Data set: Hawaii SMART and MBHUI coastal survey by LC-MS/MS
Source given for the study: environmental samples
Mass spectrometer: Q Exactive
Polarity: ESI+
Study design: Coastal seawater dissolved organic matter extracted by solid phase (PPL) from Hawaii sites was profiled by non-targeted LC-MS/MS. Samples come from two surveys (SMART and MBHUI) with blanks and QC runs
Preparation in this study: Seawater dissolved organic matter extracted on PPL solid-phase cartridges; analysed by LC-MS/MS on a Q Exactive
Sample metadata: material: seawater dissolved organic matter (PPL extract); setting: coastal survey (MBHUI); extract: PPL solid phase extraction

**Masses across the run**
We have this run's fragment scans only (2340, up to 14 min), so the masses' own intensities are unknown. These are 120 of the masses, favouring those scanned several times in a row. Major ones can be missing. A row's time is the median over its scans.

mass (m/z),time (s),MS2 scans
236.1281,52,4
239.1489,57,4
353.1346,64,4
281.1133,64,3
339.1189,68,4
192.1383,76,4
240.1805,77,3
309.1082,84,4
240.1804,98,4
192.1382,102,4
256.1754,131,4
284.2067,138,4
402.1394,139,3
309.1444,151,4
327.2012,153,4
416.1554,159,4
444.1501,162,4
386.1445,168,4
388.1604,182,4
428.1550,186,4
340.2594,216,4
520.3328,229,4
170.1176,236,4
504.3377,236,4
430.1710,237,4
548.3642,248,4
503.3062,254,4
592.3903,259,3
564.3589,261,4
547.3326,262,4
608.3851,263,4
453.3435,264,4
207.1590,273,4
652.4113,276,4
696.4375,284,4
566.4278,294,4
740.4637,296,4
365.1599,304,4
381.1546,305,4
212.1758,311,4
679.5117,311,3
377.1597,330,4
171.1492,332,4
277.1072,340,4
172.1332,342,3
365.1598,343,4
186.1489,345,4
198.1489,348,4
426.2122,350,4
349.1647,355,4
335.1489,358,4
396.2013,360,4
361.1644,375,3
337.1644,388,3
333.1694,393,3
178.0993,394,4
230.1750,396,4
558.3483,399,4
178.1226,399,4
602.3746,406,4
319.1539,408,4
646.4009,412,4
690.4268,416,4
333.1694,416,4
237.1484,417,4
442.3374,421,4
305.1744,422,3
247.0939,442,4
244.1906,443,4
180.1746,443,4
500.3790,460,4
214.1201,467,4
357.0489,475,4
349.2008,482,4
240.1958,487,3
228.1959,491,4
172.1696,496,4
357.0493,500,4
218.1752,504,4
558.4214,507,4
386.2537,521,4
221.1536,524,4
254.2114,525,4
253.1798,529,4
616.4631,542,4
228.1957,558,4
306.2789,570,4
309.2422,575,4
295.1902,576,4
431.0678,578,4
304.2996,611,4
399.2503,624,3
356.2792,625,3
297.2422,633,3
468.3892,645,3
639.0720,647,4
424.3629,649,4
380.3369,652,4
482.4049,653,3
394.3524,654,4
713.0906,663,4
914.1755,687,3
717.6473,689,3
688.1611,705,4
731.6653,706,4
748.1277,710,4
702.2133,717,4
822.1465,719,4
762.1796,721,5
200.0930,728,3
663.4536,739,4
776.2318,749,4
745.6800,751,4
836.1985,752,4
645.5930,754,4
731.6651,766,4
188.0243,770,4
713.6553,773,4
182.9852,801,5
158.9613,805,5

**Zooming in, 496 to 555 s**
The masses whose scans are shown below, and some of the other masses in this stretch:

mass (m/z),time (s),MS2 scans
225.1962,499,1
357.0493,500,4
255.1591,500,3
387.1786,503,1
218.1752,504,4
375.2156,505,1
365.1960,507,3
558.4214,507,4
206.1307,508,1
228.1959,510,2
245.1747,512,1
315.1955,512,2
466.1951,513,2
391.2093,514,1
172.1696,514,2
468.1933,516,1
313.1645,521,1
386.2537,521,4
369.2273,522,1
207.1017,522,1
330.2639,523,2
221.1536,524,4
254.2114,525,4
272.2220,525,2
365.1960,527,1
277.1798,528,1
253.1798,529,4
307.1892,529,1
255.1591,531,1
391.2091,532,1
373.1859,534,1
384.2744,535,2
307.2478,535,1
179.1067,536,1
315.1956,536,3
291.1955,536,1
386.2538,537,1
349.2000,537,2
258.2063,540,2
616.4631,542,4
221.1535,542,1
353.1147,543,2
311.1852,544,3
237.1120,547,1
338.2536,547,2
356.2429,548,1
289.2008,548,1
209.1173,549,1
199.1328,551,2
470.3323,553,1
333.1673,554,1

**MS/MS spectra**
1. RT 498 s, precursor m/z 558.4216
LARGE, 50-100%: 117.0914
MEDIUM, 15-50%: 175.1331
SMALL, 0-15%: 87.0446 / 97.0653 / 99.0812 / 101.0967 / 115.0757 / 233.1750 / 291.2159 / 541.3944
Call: Tentatively PPG (9), CC(O)COC(C)COC(C)COC(C)COC(C)COC(C)COC(C)COC(C)COC(C)CO (C27H56O10, [M+NH4]+). Estimated probability 0.67. Likely class: Organooxygen compounds.
Peak assignments: m/z 99.0812 C6H11O+; m/z 115.0757 C6H11O2+; m/z 117.0914 C6H13O2+; m/z 175.1331 C9H19O3+; m/z 233.1750 C12H25O4+
Structure candidates for C27H56O10 [M+NH4]+, most likely first: PPG (9), CC(O)COC(C)COC(C)COC(C)COC(C)COC(C)COC(C)COC(C)COC(C)CO, p=67%; something else, p=33%

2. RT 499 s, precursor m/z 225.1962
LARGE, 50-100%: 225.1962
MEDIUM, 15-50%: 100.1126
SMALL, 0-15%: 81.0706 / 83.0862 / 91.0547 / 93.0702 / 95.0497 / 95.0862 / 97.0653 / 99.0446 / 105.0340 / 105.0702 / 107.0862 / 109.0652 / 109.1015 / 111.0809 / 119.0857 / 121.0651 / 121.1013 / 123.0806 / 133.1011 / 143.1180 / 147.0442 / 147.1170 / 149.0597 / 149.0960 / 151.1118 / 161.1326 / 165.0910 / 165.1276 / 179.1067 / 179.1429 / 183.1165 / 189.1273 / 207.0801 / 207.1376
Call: Tentatively Dicyclohexylurea, O=C(NC1CCCCC1)NC1CCCCC1 (C13H24N2O, [M+H]+). Estimated probability 0.70.
Peak assignments: m/z 81.0706 C6H9+; m/z 83.0862 C6H11+; m/z 95.0862 C7H11+; m/z 100.1126 C6H14N+; m/z 105.0702 C8H9+; m/z 107.0862 C8H11+; m/z 109.1015 C8H13+; m/z 119.0857 C9H11+; m/z 121.1013 C9H13+; m/z 133.1011 C10H13+; m/z 143.1180 C7H15N2O+ (C6H10 lost); m/z 147.1170 C11H15+; m/z 161.1326 C12H17+; m/z 225.1962 C13H25N2O+ precursor
Structure candidates for C13H24N2O [M+H]+, most likely first: Dicyclohexylurea, O=C(NC1CCCCC1)NC1CCCCC1, p=70%; something else, p=30%

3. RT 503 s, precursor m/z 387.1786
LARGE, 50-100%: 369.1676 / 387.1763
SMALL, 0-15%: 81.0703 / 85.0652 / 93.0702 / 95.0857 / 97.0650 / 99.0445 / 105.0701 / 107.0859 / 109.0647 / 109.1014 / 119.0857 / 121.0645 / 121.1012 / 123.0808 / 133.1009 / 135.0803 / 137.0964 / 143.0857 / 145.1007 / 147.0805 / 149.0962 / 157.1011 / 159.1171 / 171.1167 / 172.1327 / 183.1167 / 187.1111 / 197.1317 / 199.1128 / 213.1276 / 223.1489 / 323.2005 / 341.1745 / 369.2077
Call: By mass alone: 159.1171 C12H15+, 157.1011 C12H13+, 149.0962 C10H13O+, 147.0805 C10H11O+, 143.0857 C11H11+, 137.0964 C9H13O+, 135.0803 C9H11O+, 123.0808 C8H11O+, 121.1012 C9H13+, 119.0857 C9H11+, 109.1014 C8H13+, 109.0647 C7H9O+, 107.0859 C8H11+, 105.0701 C8H9+, 99.0445 C5H7O2+, 97.0650 C6H9O+, 95.0857 C7H11+, 93.0702 C7H9+, 85.0652 C5H9O+, 81.0703 C6H9+. Formula candidates: C17H32KO7+ 0.21. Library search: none.

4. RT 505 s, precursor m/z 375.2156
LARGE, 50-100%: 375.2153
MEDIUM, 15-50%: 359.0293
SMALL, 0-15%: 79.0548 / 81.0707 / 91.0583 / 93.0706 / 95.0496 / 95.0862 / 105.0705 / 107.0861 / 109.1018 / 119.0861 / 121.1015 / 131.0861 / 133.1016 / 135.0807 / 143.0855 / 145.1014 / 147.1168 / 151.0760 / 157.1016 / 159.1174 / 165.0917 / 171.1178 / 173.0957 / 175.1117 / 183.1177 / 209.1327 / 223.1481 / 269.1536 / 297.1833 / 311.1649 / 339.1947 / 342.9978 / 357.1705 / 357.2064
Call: Mass differences fit H2O to 357.2064, 2 H2O to 339.1947. By mass alone: 171.1178 C13H15+, 165.0917 C10H13O2+, 159.1174 C12H15+, 157.1016 C12H13+, 151.0760 C9H11O2+, 147.1168 C11H15+, 145.1014 C11H13+, 143.0855 C11H11+, 135.0807 C9H11O+, 133.1016 C10H13+, 131.0861 C10H11+, 121.1015 C9H13+, 119.0861 C9H11+, 109.1018 C8H13+, 107.0861 C8H11+, 105.0705 C8H9+, 95.0862 C7H11+, 95.0496 C6H7O+, 93.0706 C7H9+, 79.0548 C6H7+. No confident formula. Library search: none.

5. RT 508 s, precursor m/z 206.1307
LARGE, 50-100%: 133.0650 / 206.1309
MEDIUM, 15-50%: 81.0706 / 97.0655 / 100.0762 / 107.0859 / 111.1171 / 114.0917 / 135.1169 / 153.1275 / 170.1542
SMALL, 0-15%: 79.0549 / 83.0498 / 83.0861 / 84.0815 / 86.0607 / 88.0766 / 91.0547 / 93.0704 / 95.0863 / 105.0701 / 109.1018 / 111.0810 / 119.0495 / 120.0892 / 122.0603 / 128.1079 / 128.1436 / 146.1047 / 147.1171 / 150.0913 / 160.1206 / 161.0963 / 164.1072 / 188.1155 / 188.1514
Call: Tentatively 10-chlorodecanamide, NC(=O)CCCCCCCCCCl or a related isomer (C10H20ClNO, [M+H]+). Estimated probability 0.50.
Peak assignments: m/z 79.0549 C6H7+; m/z 81.0706 C6H9+; m/z 83.0498 C5H7O+; m/z 83.0861 C6H11+; m/z 86.0607 C4H8NO+; m/z 88.0766 C4H10NO+; m/z 93.0704 C7H9+; m/z 95.0863 C7H11+; m/z 97.0655 C6H9O+; m/z 100.0762 C5H10NO+; m/z 107.0859 C8H11+; m/z 109.1018 C8H13+; m/z 111.0810 C7H11O+; m/z 111.1171 C8H15+ (C2H6ClNO lost); m/z 114.0917 C6H12NO+ (C4H9Cl lost); m/z 128.1436 C8H18N+ (C2H3ClO lost); m/z 170.1542 C10H20NO+ (HCl lost); m/z 206.1309 C10H21ClNO+ precursor
Structure candidates for C10H20ClNO [M+H]+, most likely first: 10-chlorodecanamide, NC(=O)CCCCCCCCCCl, p=33%; something else, p=67%

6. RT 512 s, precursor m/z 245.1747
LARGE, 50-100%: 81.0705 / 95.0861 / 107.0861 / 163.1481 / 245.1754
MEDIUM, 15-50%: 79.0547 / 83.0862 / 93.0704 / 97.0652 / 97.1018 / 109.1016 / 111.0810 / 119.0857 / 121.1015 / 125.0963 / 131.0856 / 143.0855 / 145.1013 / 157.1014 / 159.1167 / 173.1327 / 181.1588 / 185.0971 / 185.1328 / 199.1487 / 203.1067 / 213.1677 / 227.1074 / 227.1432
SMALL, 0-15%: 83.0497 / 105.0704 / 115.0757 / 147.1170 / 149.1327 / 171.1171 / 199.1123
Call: Tentatively Brassylic acid, O=C(O)CCCCCCCCCCCC(=O)O or a related isomer (C13H24O4, [M+H]+). Estimated probability 0.59. Likely class: Fatty Acyls.
Peak assignments: m/z 79.0547 C6H7+; m/z 81.0705 C6H9+; m/z 83.0497 C5H7O+; m/z 83.0862 C6H11+; m/z 93.0704 C7H9+; m/z 95.0861 C7H11+; m/z 97.0652 C6H9O+; m/z 97.1018 C7H13+; m/z 105.0704 C8H9+; m/z 107.0861 C8H11+; m/z 109.1016 C8H13+; m/z 111.0810 C7H11O+; m/z 115.0757 C6H11O2+; m/z 119.0857 C9H11+; m/z 121.1015 C9H13+; m/z 125.0963 C8H13O+; m/z 131.0856 C10H11+; m/z 143.0855 C11H11+; m/z 145.1013 C11H13+; m/z 147.1170 C11H15+; m/z 149.1327 C11H17+; m/z 157.1014 C12H13+; m/z 159.1167 C12H15+; m/z 163.1481 C12H19+; m/z 173.1327 C13H17+; m/z 181.1588 C12H21O+ (CH2O2 + H2O lost); m/z 245.1754 C13H25O4+ precursor

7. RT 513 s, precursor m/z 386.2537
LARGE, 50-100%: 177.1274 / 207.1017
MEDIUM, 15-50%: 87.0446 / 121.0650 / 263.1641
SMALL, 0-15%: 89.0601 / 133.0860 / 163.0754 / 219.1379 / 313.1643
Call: Likely Cc1cc(CCC(=O)OCCOCCOCCO)cc(C(C)(C)C)c1O (C20H32O6, [M+NH4]+). Estimated probability 0.80. Likely class: Benzene and substituted derivatives.
Peak assignments: m/z 87.0446 C4H7O2+; m/z 121.0650 C8H9O+; m/z 163.0754 C10H11O2+; m/z 177.1274 C12H17O+ (*Cc1cc(C)c(O)c(C(C)(C)C)c1); m/z 207.1017 C12H15O3+
Structure candidates for C20H32O6 [M+NH4]+, most likely first: Cc1cc(CCC(=O)OCCOCCOCCO)cc(C(C)(C)C)c1O, p=80%; something else, p=20%

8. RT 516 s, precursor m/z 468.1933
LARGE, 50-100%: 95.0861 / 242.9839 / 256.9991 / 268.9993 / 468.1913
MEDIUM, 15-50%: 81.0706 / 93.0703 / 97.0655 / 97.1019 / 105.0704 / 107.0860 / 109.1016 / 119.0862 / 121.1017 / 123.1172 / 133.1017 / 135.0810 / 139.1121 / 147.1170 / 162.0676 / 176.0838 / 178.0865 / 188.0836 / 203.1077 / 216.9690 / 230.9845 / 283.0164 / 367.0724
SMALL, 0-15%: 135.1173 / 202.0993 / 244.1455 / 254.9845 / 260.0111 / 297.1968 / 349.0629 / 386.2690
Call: By mass alone: 147.1170 C11H15+, 139.1121 C9H15O+, 135.1173 C10H15+, 135.0810 C9H11O+, 133.1017 C10H13+, 123.1172 C9H15+, 121.1017 C9H13+, 119.0862 C9H11+, 109.1016 C8H13+, 107.0860 C8H11+, 105.0704 C8H9+, 97.1019 C7H13+, 97.0655 C6H9O+, 95.0861 C7H11+, 93.0703 C7H9+, 81.0706 C6H9+. No confident formula. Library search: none.

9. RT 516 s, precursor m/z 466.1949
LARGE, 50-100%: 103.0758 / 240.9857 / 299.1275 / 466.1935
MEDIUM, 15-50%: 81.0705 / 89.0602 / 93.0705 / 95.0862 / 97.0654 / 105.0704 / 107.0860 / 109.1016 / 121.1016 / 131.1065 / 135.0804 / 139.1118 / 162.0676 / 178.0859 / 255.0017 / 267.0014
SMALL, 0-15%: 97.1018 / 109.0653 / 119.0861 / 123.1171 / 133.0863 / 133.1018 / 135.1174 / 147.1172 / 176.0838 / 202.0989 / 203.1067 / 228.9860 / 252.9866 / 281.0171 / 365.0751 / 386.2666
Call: By mass alone: 147.1172 C11H15+, 139.1118 C9H15O+, 135.1174 C10H15+, 135.0804 C9H11O+, 133.1018 C10H13+, 133.0863 C6H13O3+, 123.1171 C9H15+, 121.1016 C9H13+, 119.0861 C9H11+, 109.1016 C8H13+, 109.0653 C7H9O+, 107.0860 C8H11+, 105.0704 C8H9+, 103.0758 C5H11O2+, 97.1018 C7H13+, 97.0654 C6H9O+, 95.0862 C7H11+, 93.0705 C7H9+, 89.0602 C4H9O2+, 81.0705 C6H9+. Formula candidates: C23H29N3NaO6+ 0.14. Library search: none.

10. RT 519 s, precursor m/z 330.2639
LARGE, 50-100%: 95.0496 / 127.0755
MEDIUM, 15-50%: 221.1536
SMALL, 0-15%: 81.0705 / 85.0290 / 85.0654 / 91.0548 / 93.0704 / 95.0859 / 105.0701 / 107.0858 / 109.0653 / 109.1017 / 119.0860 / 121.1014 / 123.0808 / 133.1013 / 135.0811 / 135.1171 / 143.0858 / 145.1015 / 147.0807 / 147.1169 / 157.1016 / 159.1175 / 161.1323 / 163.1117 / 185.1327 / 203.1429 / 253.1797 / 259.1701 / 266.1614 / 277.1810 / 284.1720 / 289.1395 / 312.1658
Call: Likely formula C18H32O4 ([M+NH4]+, ion C18H36NO4+). Estimated probability 0.89.
Peak assignments: m/z 81.0705 C6H9+; m/z 85.0290 C4H5O2+; m/z 91.0548 C7H7+; m/z 93.0704 C7H9+; m/z 95.0496 C6H7O+; m/z 95.0859 C7H11+; m/z 105.0701 C8H9+; m/z 107.0858 C8H11+; m/z 109.1017 C8H13+; m/z 119.0860 C9H11+; m/z 121.1014 C9H13+; m/z 127.0755 C7H11O2+; m/z 133.1013 C10H13+; m/z 145.1015 C11H13+; m/z 147.0807 C10H11O+; m/z 161.1323 C12H17+; m/z 253.1797 C15H25O3+

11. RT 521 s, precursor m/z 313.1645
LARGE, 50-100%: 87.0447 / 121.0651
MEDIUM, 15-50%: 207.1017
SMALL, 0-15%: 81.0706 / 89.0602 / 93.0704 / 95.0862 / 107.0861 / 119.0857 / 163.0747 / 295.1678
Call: Likely formula C16H24O6 ([M+H]+, ion C16H25O6+). Estimated probability 0.84.
Peak assignments: m/z 87.0447 C4H7O2+; m/z 121.0651 C8H9O+; m/z 207.1017 C12H15O3+
Structure candidates for C16H24O6 [M+H]+, most likely first: COc1ccc(CCC(=O)OCCOCCOCCO)cc1 (in silico), p=16%; something else, p=84%

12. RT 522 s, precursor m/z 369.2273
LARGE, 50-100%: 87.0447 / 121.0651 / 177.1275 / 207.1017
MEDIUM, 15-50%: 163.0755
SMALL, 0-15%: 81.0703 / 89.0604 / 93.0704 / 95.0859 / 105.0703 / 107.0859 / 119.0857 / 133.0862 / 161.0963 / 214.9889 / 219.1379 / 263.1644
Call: Elutes with scan 7, and the two masses fit one molecule, C20H32O6, as [M+NH4]+ there and [M+H]+ here. Likely Cc1cc(CCC(=O)OCCOCCOCCO)cc(C(C)(C)C)c1O (C20H32O6, [M+H]+). Estimated probability 0.71. Likely class: Benzene and substituted derivatives.
Peak assignments: m/z 87.0447 C4H7O2+; m/z 89.0604 C4H9O2+ (*CCOCCO); m/z 121.0651 C8H9O+; m/z 163.0755 C10H11O2+; m/z 177.1275 C12H17O+ (*Cc1cc(C)c(O)c(C(C)(C)C)c1); m/z 207.1017 C12H15O3+; m/z 263.1644 C16H23O3+ (*CCOC(=O)CCc1cc(C)c(O)c(C(C)(C)C)c1)
Structure candidates for C20H32O6 [M+H]+, most likely first: Cc1cc(CCC(=O)OCCOCCOCCO)cc(C(C)(C)C)c1O, p=71%; something else, p=29%

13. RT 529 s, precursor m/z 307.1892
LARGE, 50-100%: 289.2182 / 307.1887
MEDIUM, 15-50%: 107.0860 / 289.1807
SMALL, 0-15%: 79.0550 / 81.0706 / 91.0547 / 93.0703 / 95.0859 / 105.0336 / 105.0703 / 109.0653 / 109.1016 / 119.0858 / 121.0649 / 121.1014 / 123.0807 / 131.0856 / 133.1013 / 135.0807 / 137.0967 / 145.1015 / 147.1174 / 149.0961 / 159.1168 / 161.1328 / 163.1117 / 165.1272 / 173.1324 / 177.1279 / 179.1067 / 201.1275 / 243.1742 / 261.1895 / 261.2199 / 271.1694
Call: Mass differences fit H2O to 289.1807, 2 H2O to 271.1694, C6H10O4 to 161.1328. By mass alone: 173.1324 C13H17+, 163.1117 C11H15O+, 161.1328 C12H17+, 159.1168 C12H15+, 149.0961 C10H13O+, 147.1174 C11H15+, 145.1015 C11H13+, 137.0967 C9H13O+, 135.0807 C9H11O+, 133.1013 C10H13+, 131.0856 C10H11+, 123.0807 C8H11O+, 121.1014 C9H13+, 121.0649 C8H9O+, 119.0858 C9H11+, 109.1016 C8H13+, 109.0653 C7H9O+, 107.0860 C8H11+, 105.0703 C8H9+, 95.0859 C7H11+, 93.0703 C7H9+, 91.0547 C7H7+. No confident formula. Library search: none.

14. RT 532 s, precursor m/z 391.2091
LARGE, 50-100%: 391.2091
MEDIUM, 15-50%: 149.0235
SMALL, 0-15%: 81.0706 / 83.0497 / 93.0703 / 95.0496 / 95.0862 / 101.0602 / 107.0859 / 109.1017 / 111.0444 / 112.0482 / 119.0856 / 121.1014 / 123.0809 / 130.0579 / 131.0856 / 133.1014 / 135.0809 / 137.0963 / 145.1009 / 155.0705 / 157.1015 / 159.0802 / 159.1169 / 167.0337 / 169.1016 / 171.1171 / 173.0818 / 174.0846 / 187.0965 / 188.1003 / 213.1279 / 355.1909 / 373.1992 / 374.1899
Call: Best ion formula, uncertain: C20H32NaO6+. Estimated probability 0.83.
Peak assignments: m/z 81.0706 C6H9+; m/z 83.0497 C5H7O+; m/z 93.0703 C7H9+; m/z 95.0496 C6H7O+; m/z 95.0862 C7H11+; m/z 101.0602 C5H9O2+; m/z 107.0859 C8H11+; m/z 109.1017 C8H13+; m/z 111.0444 C6H7O2+; m/z 119.0856 C9H11+; m/z 121.1014 C9H13+; m/z 123.0809 C8H11O+; m/z 131.0856 C10H11+; m/z 133.1014 C10H13+; m/z 135.0809 C9H11O+; m/z 145.1009 C11H13+; m/z 149.0235 C8H5O3+; m/z 155.0705 C8H11O3+; m/z 157.1015 C12H13+; m/z 159.1169 C12H15+; m/z 167.0337 C8H7O4+; m/z 171.1171 C13H15+; m/z 173.0818 C8H13O4+; m/z 187.0965 C9H15O4+; m/z 373.1992 C20H30NaO5+ (H2O lost); m/z 391.2091 C20H32NaO6+ precursor

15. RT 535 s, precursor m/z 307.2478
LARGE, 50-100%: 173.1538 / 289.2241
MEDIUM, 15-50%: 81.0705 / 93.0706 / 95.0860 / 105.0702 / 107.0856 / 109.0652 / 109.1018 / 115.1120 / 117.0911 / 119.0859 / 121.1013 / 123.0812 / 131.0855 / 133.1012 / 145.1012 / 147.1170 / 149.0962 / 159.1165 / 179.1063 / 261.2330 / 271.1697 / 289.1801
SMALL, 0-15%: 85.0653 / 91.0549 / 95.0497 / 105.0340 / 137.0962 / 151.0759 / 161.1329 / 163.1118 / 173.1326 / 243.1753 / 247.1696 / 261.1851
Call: Likely formula C16H34O5 ([M+H]+, ion C16H35O5+). A better scan would help confirm this. Estimated probability 0.86.
Peak assignments: m/z 81.0705 C6H9+; m/z 85.0653 C5H9O+; m/z 91.0549 C7H7+; m/z 93.0706 C7H9+; m/z 95.0497 C6H7O+; m/z 95.0860 C7H11+; m/z 105.0702 C8H9+; m/z 107.0856 C8H11+; m/z 109.0652 C7H9O+; m/z 109.1018 C8H13+; m/z 115.1120 C7H15O+; m/z 117.0911 C6H13O2+; m/z 119.0859 C9H11+; m/z 121.1013 C9H13+; m/z 123.0812 C8H11O+; m/z 131.0855 C10H11+; m/z 133.1012 C10H13+; m/z 137.0962 C9H13O+; m/z 145.1012 C11H13+; m/z 147.1170 C11H15+; m/z 149.0962 C10H13O+; m/z 159.1165 C12H15+; m/z 161.1329 C12H17+; m/z 163.1118 C11H15O+; m/z 173.1538 C10H21O2+
Structure candidates for C16H34O5 [M+H]+, most likely first: CCCCOCC(C)OCC(C)OCC(C)OCC(C)O, p=19%; 2-[2-[2-(2-butoxypropoxy)propoxy]propoxy]propan-1-ol, CCCCOC(C)COC(C)COC(C)COC(C)CO, p=6%; something else, p=75%

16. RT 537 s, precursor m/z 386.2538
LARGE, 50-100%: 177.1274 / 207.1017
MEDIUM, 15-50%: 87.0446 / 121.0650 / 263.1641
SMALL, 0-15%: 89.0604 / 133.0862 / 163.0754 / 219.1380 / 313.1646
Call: Likely Cc1cc(CCC(=O)OCCOCCOCCO)cc(C(C)(C)C)c1O (C20H32O6, [M+NH4]+). Estimated probability 0.80. Likely class: Benzene and substituted derivatives.
Peak assignments: m/z 87.0446 C4H7O2+; m/z 121.0650 C8H9O+; m/z 163.0754 C10H11O2+; m/z 177.1274 C12H17O+ (*Cc1cc(C)c(O)c(C(C)(C)C)c1); m/z 207.1017 C12H15O3+; m/z 313.1646 C16H25O6+ (*c1cc(CCC(=O)OCCOCCOCCO)cc(C)c1O)
Structure candidates for C20H32O6 [M+NH4]+, most likely first: Cc1cc(CCC(=O)OCCOCCOCCO)cc(C(C)(C)C)c1O, p=80%; something else, p=20%

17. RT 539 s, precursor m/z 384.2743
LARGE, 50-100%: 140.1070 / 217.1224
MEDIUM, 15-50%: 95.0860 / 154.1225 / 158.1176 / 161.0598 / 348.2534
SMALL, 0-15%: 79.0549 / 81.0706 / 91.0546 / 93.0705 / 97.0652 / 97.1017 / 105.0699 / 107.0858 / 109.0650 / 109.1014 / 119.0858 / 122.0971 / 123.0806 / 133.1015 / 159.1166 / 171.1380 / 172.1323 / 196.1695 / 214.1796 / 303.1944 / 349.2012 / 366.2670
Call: Likely formula C21H37NO5 ([M+H]+, ion C21H38NO5+). A better scan would help confirm this. Estimated probability 0.85.
Peak assignments: m/z 81.0706 C6H9+; m/z 95.0860 C7H11+; m/z 97.1017 C7H13+; m/z 140.1070 C8H14NO+; m/z 154.1225 C9H16NO+; m/z 158.1176 C8H16NO2+; m/z 161.0598 C10H9O2+; m/z 196.1695 C12H22NO+; m/z 348.2534 C21H34NO3+ (2 H2O lost)
Structure candidates for C21H37NO5 [M+H]+, most likely first: O=C(O)CCCCCCCCCCCC(=O)NCC1CCC(C(=O)O)CC1 (in silico), p=10%; something else, p=90%

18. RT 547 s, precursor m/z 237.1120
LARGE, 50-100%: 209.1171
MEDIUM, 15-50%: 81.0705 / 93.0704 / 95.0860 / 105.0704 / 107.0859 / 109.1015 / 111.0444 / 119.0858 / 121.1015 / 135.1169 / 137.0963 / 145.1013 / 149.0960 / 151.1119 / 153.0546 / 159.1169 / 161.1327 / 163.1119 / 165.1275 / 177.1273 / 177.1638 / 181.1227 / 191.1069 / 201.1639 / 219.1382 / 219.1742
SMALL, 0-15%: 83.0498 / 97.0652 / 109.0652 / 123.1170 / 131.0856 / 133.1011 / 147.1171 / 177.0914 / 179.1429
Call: Ion formula C13H17O4+; adduct and structure open. A better scan would help confirm this. Estimated probability 0.97.
Peak assignments: m/z 81.0705 C6H9+; m/z 83.0498 C5H7O+; m/z 93.0704 C7H9+; m/z 95.0860 C7H11+; m/z 97.0652 C6H9O+; m/z 105.0704 C8H9+; m/z 107.0859 C8H11+; m/z 109.0652 C7H9O+; m/z 109.1015 C8H13+; m/z 111.0444 C6H7O2+; m/z 119.0858 C9H11+; m/z 121.1015 C9H13+; m/z 123.1170 C9H15+; m/z 131.0856 C10H11+; m/z 133.1011 C10H13+; m/z 135.1169 C10H15+; m/z 137.0963 C9H13O+; m/z 145.1013 C11H13+ (C2H4O4 lost); m/z 147.1171 C11H15+ (C2H2O4 lost); m/z 149.0960 C10H13O+ (C3H4O3 lost); m/z 151.1119 C10H15O+ (C3H2O3 lost); m/z 153.0546 C8H9O3+ (C5H8O lost); m/z 159.1169 C12H15+ (CH2O4 lost); m/z 163.1119 C11H15O+ (C2H2O3 lost); m/z 165.1275 C11H17O+ (C2O3 lost); m/z 177.0914 C11H13O2+ (C2H4O2 lost); m/z 181.1227 C11H17O2+ (C2O2 lost); m/z 191.1069 C12H15O2+ (CH2O2 lost); m/z 209.1171 C12H17O3+ (CO lost)

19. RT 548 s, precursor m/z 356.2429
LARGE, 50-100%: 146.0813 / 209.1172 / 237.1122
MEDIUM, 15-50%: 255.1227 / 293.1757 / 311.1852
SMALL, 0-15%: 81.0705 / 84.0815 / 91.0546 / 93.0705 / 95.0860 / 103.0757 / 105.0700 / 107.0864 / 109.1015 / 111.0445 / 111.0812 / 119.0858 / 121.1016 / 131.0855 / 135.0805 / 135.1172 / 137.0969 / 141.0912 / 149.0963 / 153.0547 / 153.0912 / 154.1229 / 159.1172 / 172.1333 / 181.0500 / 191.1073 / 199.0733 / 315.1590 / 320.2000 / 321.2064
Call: Best ion formula, uncertain: C19H34NO5+. Estimated probability 0.89.
Peak assignments: m/z 81.0705 C6H9+; m/z 93.0705 C7H9+; m/z 95.0860 C7H11+; m/z 103.0757 C5H11O2+; m/z 105.0700 C8H9+; m/z 107.0864 C8H11+; m/z 109.1015 C8H13+; m/z 119.0858 C9H11+; m/z 153.0547 C8H9O3+; m/z 154.1229 C9H16NO+; m/z 191.1073 C12H15O2+; m/z 209.1172 C12H17O3+; m/z 255.1227 C13H19O5+; m/z 293.1757 C17H25O4+; m/z 311.1852 C17H27O5+ (C2H7N lost)

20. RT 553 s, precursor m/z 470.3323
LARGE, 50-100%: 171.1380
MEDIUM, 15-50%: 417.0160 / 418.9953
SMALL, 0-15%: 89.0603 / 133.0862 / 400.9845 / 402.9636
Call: Formula candidates: C22H48NO9+ 0.54. The first would be C22H44O9 as [M+NH4]+. Assuming C22H48NO9+: fragments: 171.1380 C10H19O2+, 89.0603 C4H9O2+. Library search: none.

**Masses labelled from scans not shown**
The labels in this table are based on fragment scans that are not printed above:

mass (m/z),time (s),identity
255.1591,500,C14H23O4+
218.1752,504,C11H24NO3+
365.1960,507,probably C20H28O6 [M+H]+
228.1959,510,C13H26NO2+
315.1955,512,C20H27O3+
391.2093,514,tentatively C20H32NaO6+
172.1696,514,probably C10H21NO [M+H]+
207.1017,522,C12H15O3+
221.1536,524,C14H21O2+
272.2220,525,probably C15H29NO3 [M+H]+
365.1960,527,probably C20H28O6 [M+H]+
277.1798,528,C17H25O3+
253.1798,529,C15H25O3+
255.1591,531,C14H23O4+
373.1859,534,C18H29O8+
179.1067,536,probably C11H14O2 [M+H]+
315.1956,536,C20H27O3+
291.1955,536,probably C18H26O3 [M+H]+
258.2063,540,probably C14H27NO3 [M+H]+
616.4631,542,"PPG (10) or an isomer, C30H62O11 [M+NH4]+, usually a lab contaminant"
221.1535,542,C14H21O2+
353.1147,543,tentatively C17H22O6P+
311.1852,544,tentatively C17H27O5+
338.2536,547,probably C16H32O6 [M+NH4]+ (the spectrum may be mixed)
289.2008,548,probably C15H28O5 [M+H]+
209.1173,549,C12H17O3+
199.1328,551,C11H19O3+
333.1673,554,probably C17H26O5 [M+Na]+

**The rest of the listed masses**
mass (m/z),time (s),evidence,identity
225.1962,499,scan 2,"tentatively Dicyclohexylurea, C13H24N2O [M+H]+, usually a lab contaminant"
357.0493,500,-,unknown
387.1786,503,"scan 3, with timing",probably [M+Na]+ of the molecule that gives 365.1960 (C20H28O6)
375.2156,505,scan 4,unknown
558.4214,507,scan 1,"tentatively PPG (9), C27H56O10 [M+NH4]+, usually a lab contaminant"
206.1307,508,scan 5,"tentatively 10-chlorodecanamide or an isomer, C10H20ClNO [M+H]+"
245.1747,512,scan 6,"tentatively Brassylic acid or an isomer, C13H24O4 [M+H]+, usually a lab contaminant"
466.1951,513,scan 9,unknown
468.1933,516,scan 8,unknown
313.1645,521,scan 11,probably C16H24O6 [M+H]+
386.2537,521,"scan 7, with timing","probably [M+NH4]+ of the molecule that gives 369.2273 (likely Cc1cc(CCC(=O)OCCOCCOCCO)cc(C(C)(C)C)c1O), usually a lab contaminant"
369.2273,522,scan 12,"likely Cc1cc(CCC(=O)OCCOCCOCCO)cc(C(C)(C)C)c1O, C20H32O6 [M+H]+, usually a lab contaminant"
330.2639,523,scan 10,probably C18H32O4 [M+NH4]+
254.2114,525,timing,probably [M+H-H2O]+ of the molecule that gives 272.2220 (C15H29NO3)
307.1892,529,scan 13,unknown
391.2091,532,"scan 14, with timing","probably [M+Na]+ of the molecule that gives 386.2538 (likely Cc1cc(CCC(=O)OCCOCCOCCO)cc(C(C)(C)C)c1O), usually a lab contaminant"
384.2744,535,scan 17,probably C21H37NO5 [M+H]+
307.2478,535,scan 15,probably C16H34O5 [M+H]+
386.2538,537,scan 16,"likely Cc1cc(CCC(=O)OCCOCCOCCO)cc(C(C)(C)C)c1O, C20H32O6 [M+NH4]+, usually a lab contaminant"
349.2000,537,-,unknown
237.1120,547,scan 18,probably C13H17O4+
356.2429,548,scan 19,tentatively C19H34NO5+
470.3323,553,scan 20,unknown

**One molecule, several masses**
- At 507 s, 2 masses probably come from one molecule, C20H28O6: 365.1960 [M+H]+ and 387.1786 [M+Na]+.
- At 522 s, 2 masses probably come from one molecule, likely Cc1cc(CCC(=O)OCCOCCOCCO)cc(C(C)(C)C)c1O (C20H32O6), usually a lab contaminant: 369.2273 [M+H]+ and 386.2537 [M+NH4]+.
- At 525 s, 2 masses probably come from one molecule, C15H29NO3: 272.2220 [M+H]+ and 254.2114 [M+H-H2O]+.
- At 537 s, 2 masses probably come from one molecule, likely Cc1cc(CCC(=O)OCCOCCOCCO)cc(C(C)(C)C)c1O (C20H32O6), usually a lab contaminant: 386.2538 [M+NH4]+ and 391.2091 [M+Na]+.